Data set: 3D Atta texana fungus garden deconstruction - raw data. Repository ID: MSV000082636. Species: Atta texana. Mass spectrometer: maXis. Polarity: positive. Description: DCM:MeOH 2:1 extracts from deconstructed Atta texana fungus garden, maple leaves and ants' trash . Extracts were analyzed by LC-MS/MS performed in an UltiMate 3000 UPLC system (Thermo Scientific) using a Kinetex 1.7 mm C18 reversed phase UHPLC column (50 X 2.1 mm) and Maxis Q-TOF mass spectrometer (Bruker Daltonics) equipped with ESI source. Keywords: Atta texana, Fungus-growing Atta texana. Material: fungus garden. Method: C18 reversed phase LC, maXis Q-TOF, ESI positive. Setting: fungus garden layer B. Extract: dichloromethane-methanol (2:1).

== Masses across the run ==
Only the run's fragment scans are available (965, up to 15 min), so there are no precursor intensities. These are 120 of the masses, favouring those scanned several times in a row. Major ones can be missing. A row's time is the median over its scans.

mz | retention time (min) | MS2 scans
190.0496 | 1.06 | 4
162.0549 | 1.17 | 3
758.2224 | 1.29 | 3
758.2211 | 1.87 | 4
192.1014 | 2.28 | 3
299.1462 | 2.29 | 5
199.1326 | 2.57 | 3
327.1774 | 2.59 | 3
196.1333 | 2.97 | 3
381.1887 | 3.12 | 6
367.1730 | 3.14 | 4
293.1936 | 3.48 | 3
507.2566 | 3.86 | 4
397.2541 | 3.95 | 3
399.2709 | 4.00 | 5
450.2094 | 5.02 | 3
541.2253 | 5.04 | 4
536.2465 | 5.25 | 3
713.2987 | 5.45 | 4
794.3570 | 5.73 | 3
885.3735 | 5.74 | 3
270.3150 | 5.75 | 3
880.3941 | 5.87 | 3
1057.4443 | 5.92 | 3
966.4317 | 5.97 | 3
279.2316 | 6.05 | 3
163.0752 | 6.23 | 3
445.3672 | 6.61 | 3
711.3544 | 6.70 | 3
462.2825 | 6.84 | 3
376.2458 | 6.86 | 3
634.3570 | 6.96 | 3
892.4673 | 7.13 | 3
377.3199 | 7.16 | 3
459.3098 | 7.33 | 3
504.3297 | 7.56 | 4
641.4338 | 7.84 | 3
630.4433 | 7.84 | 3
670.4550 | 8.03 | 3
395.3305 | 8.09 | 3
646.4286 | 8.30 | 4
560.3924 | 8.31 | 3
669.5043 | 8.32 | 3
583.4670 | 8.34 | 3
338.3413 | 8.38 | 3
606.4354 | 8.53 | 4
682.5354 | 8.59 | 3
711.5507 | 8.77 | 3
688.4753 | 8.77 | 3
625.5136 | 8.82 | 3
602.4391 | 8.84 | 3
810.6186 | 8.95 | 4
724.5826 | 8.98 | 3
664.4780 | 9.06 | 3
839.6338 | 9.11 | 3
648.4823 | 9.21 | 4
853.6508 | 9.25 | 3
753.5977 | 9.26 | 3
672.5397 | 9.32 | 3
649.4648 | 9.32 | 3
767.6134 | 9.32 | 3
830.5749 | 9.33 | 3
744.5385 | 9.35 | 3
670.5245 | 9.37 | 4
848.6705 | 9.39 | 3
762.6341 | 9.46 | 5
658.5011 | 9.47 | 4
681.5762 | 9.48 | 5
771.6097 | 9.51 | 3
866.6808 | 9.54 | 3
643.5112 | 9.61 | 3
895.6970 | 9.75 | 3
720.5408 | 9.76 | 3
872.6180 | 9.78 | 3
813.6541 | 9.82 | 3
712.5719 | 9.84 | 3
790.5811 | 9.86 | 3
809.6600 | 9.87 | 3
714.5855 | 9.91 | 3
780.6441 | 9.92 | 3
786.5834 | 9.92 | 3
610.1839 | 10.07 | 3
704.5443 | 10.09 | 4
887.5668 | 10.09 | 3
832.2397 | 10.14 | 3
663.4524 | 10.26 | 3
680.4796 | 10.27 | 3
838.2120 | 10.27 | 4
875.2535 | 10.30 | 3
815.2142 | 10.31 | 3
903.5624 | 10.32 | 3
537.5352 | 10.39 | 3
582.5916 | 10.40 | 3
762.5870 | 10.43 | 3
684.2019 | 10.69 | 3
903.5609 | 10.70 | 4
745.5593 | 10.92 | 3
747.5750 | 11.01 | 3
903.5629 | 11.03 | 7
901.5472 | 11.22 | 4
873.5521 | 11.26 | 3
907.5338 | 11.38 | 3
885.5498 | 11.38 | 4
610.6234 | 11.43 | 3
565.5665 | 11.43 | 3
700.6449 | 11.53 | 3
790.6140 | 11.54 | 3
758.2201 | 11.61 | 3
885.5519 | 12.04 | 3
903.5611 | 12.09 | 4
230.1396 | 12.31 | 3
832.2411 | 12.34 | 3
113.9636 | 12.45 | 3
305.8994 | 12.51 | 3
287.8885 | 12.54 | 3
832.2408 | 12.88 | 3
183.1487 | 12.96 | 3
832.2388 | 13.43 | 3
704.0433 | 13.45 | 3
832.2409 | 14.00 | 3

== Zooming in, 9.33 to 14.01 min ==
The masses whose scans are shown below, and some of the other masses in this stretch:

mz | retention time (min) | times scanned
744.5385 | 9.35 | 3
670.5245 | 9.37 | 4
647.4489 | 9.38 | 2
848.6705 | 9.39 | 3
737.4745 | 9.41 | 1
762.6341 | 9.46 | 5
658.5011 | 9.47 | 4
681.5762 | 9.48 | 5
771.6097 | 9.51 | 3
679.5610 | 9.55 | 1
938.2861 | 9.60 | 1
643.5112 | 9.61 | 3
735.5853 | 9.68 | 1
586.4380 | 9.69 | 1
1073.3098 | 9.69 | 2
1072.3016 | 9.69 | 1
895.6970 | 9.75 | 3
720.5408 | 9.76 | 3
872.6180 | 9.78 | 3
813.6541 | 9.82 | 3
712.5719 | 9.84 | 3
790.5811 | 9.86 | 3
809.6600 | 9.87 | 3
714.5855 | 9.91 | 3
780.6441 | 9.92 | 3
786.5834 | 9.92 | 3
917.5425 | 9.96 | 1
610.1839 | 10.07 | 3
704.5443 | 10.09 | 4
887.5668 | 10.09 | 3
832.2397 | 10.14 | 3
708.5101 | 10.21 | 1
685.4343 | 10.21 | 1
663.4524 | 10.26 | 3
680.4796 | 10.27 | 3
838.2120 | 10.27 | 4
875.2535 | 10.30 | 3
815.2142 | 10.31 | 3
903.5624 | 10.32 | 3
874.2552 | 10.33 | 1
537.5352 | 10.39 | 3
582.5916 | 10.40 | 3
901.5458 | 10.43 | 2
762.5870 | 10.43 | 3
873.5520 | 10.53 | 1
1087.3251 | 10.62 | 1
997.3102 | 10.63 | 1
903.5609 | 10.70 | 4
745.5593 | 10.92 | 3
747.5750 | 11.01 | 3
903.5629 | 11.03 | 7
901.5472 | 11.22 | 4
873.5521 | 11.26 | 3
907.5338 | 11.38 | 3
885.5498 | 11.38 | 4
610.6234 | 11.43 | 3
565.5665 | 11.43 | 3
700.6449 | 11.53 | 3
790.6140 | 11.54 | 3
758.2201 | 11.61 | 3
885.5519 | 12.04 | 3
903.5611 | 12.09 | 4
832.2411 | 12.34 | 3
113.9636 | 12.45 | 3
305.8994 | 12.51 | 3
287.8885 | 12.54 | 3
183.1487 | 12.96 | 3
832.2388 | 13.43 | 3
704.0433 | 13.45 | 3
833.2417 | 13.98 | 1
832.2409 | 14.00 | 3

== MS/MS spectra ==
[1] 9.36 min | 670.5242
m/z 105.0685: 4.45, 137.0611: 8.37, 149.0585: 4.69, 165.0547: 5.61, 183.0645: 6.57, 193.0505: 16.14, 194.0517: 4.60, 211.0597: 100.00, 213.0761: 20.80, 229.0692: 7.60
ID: Likely formula C38H68O8 ([M+NH4]+, ion C38H72NO8+). This scan alone may not settle the call. Estimated probability 0.76.
Structure candidates for C38H68O8 [M+NH4]+, most likely first:
CCCCCCCCCCCCC(O)C1CCC(C(O)CCCC2OC(C)(C)OC2CCCCCC(O)CC2=CC(C)OC2=O)O1: 0.15
CCCCCCCCCCCCC(O)C1CCC(C(O)CCC2CC(CCCCCC(O)CC3=CC(C)OC3=O)OC(C)(C)O2)O1: 0.09
CCCCCCCCCCCCC1OC(C)(C)OC1CCC(O)C1CCC(CC(O)CCCCCC(O)CC2=CC(C)OC2=O)O1: 0.07
CCCCCCCCCCCCC(O)C1CCC(C(O)CCC(O)C2CCC(CCCCCCC(O)CC3=CC(C)OC3=O)O2)O1: 0.04
none of these: 0.65
Assigned peaks:
165.0547: C9H9O3+
183.0645: C9H11O4+
211.0597: C10H11O5+
213.0761: C10H13O5+

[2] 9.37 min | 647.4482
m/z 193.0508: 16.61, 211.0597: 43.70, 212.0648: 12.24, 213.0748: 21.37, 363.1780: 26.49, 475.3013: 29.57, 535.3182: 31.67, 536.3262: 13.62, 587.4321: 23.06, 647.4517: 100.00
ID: Likely formula C36H64O8 ([M+Na]+, ion C36H64NaO8+). This scan alone may not settle the call. Estimated probability 0.80.
Assigned peaks:
211.0597: C10H11O5+
213.0748: C10H13O5+
363.1780: C18H28NaO6+
475.3013: C26H44NaO6+
587.4321: C36H59O6+
647.4517: precursor

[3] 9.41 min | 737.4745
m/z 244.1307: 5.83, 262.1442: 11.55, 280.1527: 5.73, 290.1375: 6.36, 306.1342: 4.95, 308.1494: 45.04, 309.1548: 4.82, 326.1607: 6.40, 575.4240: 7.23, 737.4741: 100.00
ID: Mass differences fit C6H10O5 to 575.4240.

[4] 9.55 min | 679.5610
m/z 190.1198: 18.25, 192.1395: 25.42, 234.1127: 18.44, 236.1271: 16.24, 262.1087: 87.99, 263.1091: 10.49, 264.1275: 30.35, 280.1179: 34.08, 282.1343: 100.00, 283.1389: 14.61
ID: No annotation.

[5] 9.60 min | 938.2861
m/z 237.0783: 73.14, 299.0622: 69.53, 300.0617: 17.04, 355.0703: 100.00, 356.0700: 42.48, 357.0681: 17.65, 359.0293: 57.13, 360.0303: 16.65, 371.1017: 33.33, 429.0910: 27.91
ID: Likely siloxane background ion. Estimated probability 0.95.

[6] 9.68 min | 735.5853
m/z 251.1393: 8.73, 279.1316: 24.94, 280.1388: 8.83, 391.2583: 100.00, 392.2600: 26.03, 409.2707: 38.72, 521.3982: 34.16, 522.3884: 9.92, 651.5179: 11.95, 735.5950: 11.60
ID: Best ion formula, uncertain: C43H79N2O7+. Estimated probability 0.59.
Assigned peaks:
251.1393: C13H19N2O3+
280.1388: C11H22NO7+
391.2583: C22H35N2O4+
409.2707: C22H37N2O5+
651.5179: C39H71O7+ (C4H8N2 lost)
735.5950: precursor

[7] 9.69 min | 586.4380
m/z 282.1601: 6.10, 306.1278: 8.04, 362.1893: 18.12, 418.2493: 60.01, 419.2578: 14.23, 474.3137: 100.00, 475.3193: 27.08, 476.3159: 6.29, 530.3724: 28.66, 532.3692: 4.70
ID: Likely formula C36H60NO3P ([M+H]+, ion C36H61NO3P+). Estimated probability 0.82. Likely class: Benzene and substituted derivatives.
Structure candidates for C36H60NO3P [M+H]+, most likely first:
CCCCN(CCCC)P(=O)(Oc1ccc(C(C)(C)C)cc1C(C)(C)C)Oc1ccc(C(C)(C)C)cc1C(C)(C)C (in silico): 0.11
CC(C)(C)c1cc(C(C)(C)C)c(OP(N)(=O)Oc2c(C(C)(C)C)cc(C(C)(C)C)cc2C(C)(C)C)c(C(C)(C)C)c1 (in silico): 0.03
none of these: 0.86
Assigned peaks:
362.1893: C20H29NO3P+
418.2493: C24H37NO3P+
419.2578: C24H38NO3P+•
474.3137: C28H45NO3P+

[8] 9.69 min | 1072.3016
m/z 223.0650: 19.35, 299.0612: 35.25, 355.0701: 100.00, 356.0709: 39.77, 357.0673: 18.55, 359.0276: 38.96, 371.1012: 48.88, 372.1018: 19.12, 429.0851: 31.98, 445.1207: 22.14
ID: Likely siloxane background ion. Estimated probability 0.95.

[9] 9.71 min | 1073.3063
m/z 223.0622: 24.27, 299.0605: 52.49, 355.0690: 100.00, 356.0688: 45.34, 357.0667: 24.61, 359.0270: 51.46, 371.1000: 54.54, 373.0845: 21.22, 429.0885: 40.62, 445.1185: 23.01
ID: Likely siloxane background ion. Estimated probability 0.95.

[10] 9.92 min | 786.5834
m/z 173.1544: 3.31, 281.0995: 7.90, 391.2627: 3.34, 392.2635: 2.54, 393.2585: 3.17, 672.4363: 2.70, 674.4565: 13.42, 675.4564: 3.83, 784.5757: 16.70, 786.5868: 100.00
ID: Not annotated.

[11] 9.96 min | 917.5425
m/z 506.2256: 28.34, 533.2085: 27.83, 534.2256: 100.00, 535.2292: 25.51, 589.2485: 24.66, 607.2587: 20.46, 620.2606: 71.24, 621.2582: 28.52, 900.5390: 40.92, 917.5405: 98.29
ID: Likely formula C55H72N4O8 ([M+H]+, ion C55H73N4O8+). This scan alone may not settle the call. Estimated probability 0.72.
Assigned peaks:
506.2256: C28H32N3O6+
533.2085: C33H29N2O5+
589.2485: C37H35NO6+•
607.2587: C37H37NO7+•
620.2606: C38H38NO7+
621.2582: C37H37N2O7+
900.5390: C55H72N4O7+•
917.5405: precursor

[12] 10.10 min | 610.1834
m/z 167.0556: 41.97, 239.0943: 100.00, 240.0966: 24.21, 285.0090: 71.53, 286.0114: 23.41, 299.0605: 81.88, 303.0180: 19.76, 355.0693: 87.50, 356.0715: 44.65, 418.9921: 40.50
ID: Likely siloxane background ion. Estimated probability 0.95.

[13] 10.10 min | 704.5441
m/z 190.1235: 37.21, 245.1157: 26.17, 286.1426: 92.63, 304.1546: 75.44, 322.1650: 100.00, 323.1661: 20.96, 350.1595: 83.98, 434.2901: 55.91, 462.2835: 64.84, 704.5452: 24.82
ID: Ranked ion formulas (unconfirmed): C42H74NO7+ 0.81. If right, neutral C42H73NO7, [M+H]+. Assuming C42H74NO7+: fragments: 462.2835 C26H40NO6+, 434.2901 C25H40NO5+, 350.1595 C18H24NO6+, 322.1650 C17H24NO5+, 304.1546 C17H22NO4+, 286.1426 C17H20NO3+, 245.1157 C15H17O3+, 190.1235 C12H16NO+.

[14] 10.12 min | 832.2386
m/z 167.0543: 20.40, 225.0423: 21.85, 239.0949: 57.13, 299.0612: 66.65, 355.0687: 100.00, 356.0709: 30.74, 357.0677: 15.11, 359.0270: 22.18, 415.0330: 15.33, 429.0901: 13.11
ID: Likely siloxane background ion. Estimated probability 0.95.

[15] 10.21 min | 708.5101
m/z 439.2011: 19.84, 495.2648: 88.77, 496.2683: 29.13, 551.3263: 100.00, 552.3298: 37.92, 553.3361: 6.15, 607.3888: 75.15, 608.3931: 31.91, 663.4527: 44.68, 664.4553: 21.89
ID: Mass differences fit C2H7N to 663.4527. Ranked ion formulas (unconfirmed): C37H76NO7P2+ 0.12.

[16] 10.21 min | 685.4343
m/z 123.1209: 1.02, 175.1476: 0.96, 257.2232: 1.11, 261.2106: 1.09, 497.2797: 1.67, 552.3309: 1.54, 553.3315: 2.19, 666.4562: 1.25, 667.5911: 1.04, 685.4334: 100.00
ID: Best ion formula, uncertain: C42H63NaO4P+. Another ion of the same compound would help confirm this.

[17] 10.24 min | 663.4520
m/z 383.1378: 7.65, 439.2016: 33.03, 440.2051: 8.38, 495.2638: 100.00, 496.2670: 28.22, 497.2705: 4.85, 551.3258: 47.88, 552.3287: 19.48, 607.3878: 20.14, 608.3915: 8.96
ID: Putatively Tris(2,4-di-tert-butylphenyl)phosphate (C42H63O4P, [M+H]+): c1(C(C)(C)C)cc(C(C)(C)C)ccc1OP(=O)(Oc1ccc(C(C)(C)C)cc1C(C)(C)C)Oc1ccc(C(C)(C)C)cc1C(C)(C)C. Compound class: Organic acids and derivatives > Organic phosphoric acids and derivatives.
Assigned peaks:
439.2016: C26H32O4P+
495.2638: C30H40O4P+
551.3258: C34H48O4P+
607.3878: C38H56O4P+ (C4H8 lost)

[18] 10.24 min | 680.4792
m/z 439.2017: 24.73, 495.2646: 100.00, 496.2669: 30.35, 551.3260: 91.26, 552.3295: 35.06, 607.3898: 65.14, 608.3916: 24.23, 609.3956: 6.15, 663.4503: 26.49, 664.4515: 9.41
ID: Comes out with scan 17, and together they fit one molecule, C42H63O4P, as [M+H]+ there and [M+NH4]+ here. [M+NH4]+ of C42H63O4P, probably Tris(2,4-di-tert-butylphenyl)phosphate, CC(C)(C)c1ccc(OP(=O)(Oc2ccc(C(C)(C)C)cc2C(C)(C)C)Oc2ccc(C(C)(C)C)cc2C(C)(C)C)c(C(C)(C)C)c1. Estimated probability 0.80.
Structure candidates for C42H63O4P [M+NH4]+, most likely first:
Tris(2,4-di-tert-butylphenyl)phosphate, CC(C)(C)c1ccc(OP(=O)(Oc2ccc(C(C)(C)C)cc2C(C)(C)C)Oc2ccc(C(C)(C)C)cc2C(C)(C)C)c(C(C)(C)C)c1: 0.80
none of these: 0.20
Assigned peaks:
439.2017: C26H32O4P+
495.2646: C30H40O4P+
551.3260: C34H48O4P+
607.3898: C38H56O4P+ (C4H11N lost)
663.4503: C42H64O4P+ (NH3 lost)

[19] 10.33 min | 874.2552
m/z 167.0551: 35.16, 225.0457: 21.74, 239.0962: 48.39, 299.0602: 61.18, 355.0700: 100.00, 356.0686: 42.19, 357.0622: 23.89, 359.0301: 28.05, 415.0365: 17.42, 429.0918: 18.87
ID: Likely siloxane background ion. This scan alone may not settle the call. Estimated probability 0.93.

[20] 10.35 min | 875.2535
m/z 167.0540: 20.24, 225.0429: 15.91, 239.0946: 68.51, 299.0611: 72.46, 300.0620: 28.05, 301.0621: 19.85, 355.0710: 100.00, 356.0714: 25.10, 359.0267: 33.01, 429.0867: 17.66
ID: Likely siloxane background ion. Estimated probability 0.95.

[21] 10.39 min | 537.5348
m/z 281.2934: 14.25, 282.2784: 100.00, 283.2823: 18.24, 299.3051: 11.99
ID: Tentatively N-[2-(hexadecanoylamino)ethyl]hexadecanamide, CCCCCCCCCCCCCCCC(=O)NCCNC(=O)CCCCCCCCCCCCCCC or a related isomer (C34H68N2O2, [M+H]+). Estimated probability 0.68. Likely class: Fatty Acyls.
Assigned peaks:
282.2784: C18H36NO+
299.3051: C18H39N2O+

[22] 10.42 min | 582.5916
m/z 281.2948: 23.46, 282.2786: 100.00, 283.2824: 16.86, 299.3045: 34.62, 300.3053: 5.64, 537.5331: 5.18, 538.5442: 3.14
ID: [M+NH4]+ of C36H72N2O2; probably N-[2-(hexadecanoylamino)ethyl]octadecanamide, CCCCCCCCCCCCCCCCCC(=O)NCCNC(=O)CCCCCCCCCCCCCCC or a near isomer. Estimated probability 0.71.
Assigned peaks:
281.2948: C18H37N2+
282.2786: C18H36NO+
299.3045: C18H39N2O+
537.5331: C34H69N2O2+ (C2H7N lost)

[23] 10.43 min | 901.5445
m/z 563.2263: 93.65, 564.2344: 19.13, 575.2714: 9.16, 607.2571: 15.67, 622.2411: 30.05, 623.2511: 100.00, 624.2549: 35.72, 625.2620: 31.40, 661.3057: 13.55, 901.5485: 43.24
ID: Best ion formula, uncertain: C55H73N4O7+. This scan alone may not settle the call. Estimated probability 0.71.
Assigned peaks:
563.2263: C33H31N4O5+
564.2344: C33H32N4O5+•
607.2571: C35H35N4O6+
622.2411: C35H34N4O7+•
623.2511: C35H35N4O7+
625.2620: C35H37N4O7+
661.3057: C41H43NO7+•

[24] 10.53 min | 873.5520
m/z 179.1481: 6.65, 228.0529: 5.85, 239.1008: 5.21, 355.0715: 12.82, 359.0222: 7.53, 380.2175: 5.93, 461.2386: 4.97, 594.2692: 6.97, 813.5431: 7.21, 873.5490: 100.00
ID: Likely siloxane background ion. This scan alone may not settle the call. Estimated probability 0.93.

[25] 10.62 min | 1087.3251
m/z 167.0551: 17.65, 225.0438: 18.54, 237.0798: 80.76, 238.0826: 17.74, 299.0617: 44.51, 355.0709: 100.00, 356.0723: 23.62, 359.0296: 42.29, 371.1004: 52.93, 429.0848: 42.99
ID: Likely siloxane background ion. Estimated probability 0.95.

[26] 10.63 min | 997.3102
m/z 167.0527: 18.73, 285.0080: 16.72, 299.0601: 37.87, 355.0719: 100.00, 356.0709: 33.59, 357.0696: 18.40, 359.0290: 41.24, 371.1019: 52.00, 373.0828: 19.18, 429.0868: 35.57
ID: Likely siloxane background ion. Estimated probability 0.95.

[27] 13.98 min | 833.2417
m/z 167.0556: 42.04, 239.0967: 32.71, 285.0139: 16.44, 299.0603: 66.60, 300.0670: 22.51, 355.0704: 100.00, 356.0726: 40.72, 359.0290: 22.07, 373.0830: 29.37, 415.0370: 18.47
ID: Likely siloxane background ion. This scan alone may not settle the call. Estimated probability 0.93.

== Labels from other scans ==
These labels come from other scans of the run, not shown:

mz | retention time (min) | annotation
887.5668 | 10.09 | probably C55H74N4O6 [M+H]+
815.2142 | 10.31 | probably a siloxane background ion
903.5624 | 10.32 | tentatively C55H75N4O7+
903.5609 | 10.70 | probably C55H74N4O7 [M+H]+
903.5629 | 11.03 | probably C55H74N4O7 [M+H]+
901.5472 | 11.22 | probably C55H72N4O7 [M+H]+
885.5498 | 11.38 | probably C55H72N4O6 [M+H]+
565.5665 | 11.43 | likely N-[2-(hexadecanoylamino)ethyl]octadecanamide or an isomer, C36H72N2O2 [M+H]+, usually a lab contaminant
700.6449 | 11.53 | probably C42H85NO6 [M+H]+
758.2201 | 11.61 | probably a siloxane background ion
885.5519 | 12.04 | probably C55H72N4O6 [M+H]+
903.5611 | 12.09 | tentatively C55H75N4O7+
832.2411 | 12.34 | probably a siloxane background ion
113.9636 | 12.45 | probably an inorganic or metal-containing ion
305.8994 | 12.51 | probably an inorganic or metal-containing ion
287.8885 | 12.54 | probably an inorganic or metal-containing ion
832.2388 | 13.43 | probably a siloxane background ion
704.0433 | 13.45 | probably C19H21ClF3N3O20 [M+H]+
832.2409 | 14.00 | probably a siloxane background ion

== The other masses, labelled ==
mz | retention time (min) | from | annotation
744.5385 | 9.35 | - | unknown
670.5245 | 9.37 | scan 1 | probably C38H68O8 [M+NH4]+
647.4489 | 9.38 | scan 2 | probably C36H64O8 [M+Na]+
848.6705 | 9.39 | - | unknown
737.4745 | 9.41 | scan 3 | unknown
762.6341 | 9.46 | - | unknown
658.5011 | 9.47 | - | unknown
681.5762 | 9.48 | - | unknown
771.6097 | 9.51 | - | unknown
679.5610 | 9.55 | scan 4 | unknown
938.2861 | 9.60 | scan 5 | probably a siloxane background ion
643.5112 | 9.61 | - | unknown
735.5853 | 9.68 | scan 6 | tentatively C43H79N2O7+
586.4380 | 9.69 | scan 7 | probably C36H60NO3P [M+H]+
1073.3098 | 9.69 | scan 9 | probably a siloxane background ion
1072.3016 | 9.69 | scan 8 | probably a siloxane background ion
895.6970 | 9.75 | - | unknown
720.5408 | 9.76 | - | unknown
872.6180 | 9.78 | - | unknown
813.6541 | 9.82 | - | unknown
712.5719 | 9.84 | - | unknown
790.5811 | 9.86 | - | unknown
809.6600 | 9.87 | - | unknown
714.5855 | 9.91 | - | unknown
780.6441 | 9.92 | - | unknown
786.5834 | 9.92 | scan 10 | unknown
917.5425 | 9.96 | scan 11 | probably C55H72N4O8 [M+H]+
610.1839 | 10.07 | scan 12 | probably a siloxane background ion
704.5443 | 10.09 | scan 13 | unknown
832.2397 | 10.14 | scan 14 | probably a siloxane background ion
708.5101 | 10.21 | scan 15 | unknown
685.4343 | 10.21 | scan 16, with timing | probably [M+Na]+ of the molecule that gives 663.4524 (putatively Tris(2,4-di-tert-butylphenyl)phosphate), usually a lab contaminant
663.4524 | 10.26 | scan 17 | putatively Tris(2,4-di-tert-butylphenyl)phosphate, C42H63O4P [M+H]+, usually a lab contaminant
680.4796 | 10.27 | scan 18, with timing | probably [M+NH4]+ of the molecule that gives 663.4524 (putatively Tris(2,4-di-tert-butylphenyl)phosphate), usually a lab contaminant
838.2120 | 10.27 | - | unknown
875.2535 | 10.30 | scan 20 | probably a siloxane background ion
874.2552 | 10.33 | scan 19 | probably a siloxane background ion
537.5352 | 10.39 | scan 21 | tentatively N-[2-(hexadecanoylamino)ethyl]hexadecanamide or an isomer, C34H68N2O2 [M+H]+, usually a lab contaminant
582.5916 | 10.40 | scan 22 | likely N-[2-(hexadecanoylamino)ethyl]octadecanamide or an isomer, C36H72N2O2 [M+NH4]+, usually a lab contaminant
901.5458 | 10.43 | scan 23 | tentatively C55H73N4O7+
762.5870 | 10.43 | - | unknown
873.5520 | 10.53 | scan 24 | probably a siloxane background ion
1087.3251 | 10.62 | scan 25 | probably a siloxane background ion
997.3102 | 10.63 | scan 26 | probably a siloxane background ion
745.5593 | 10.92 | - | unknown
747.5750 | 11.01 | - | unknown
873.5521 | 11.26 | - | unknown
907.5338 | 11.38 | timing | probably [M+Na]+ of the molecule that gives 885.5498 (C55H72N4O6)
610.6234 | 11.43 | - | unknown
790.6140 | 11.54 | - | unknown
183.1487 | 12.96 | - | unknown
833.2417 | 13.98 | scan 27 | probably a siloxane background ion

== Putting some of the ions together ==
- At 10.26 min, 3 masses probably come from one molecule, putatively Tris(2,4-di-tert-butylphenyl)phosphate (C42H63O4P), usually a lab contaminant: 663.4524 [M+H]+, 685.4343 [M+Na]+ and 680.4796 [M+NH4]+.
- At 11.38 min, 2 masses probably come from one molecule, C55H72N4O6: 885.5498 [M+H]+ and 907.5338 [M+Na]+.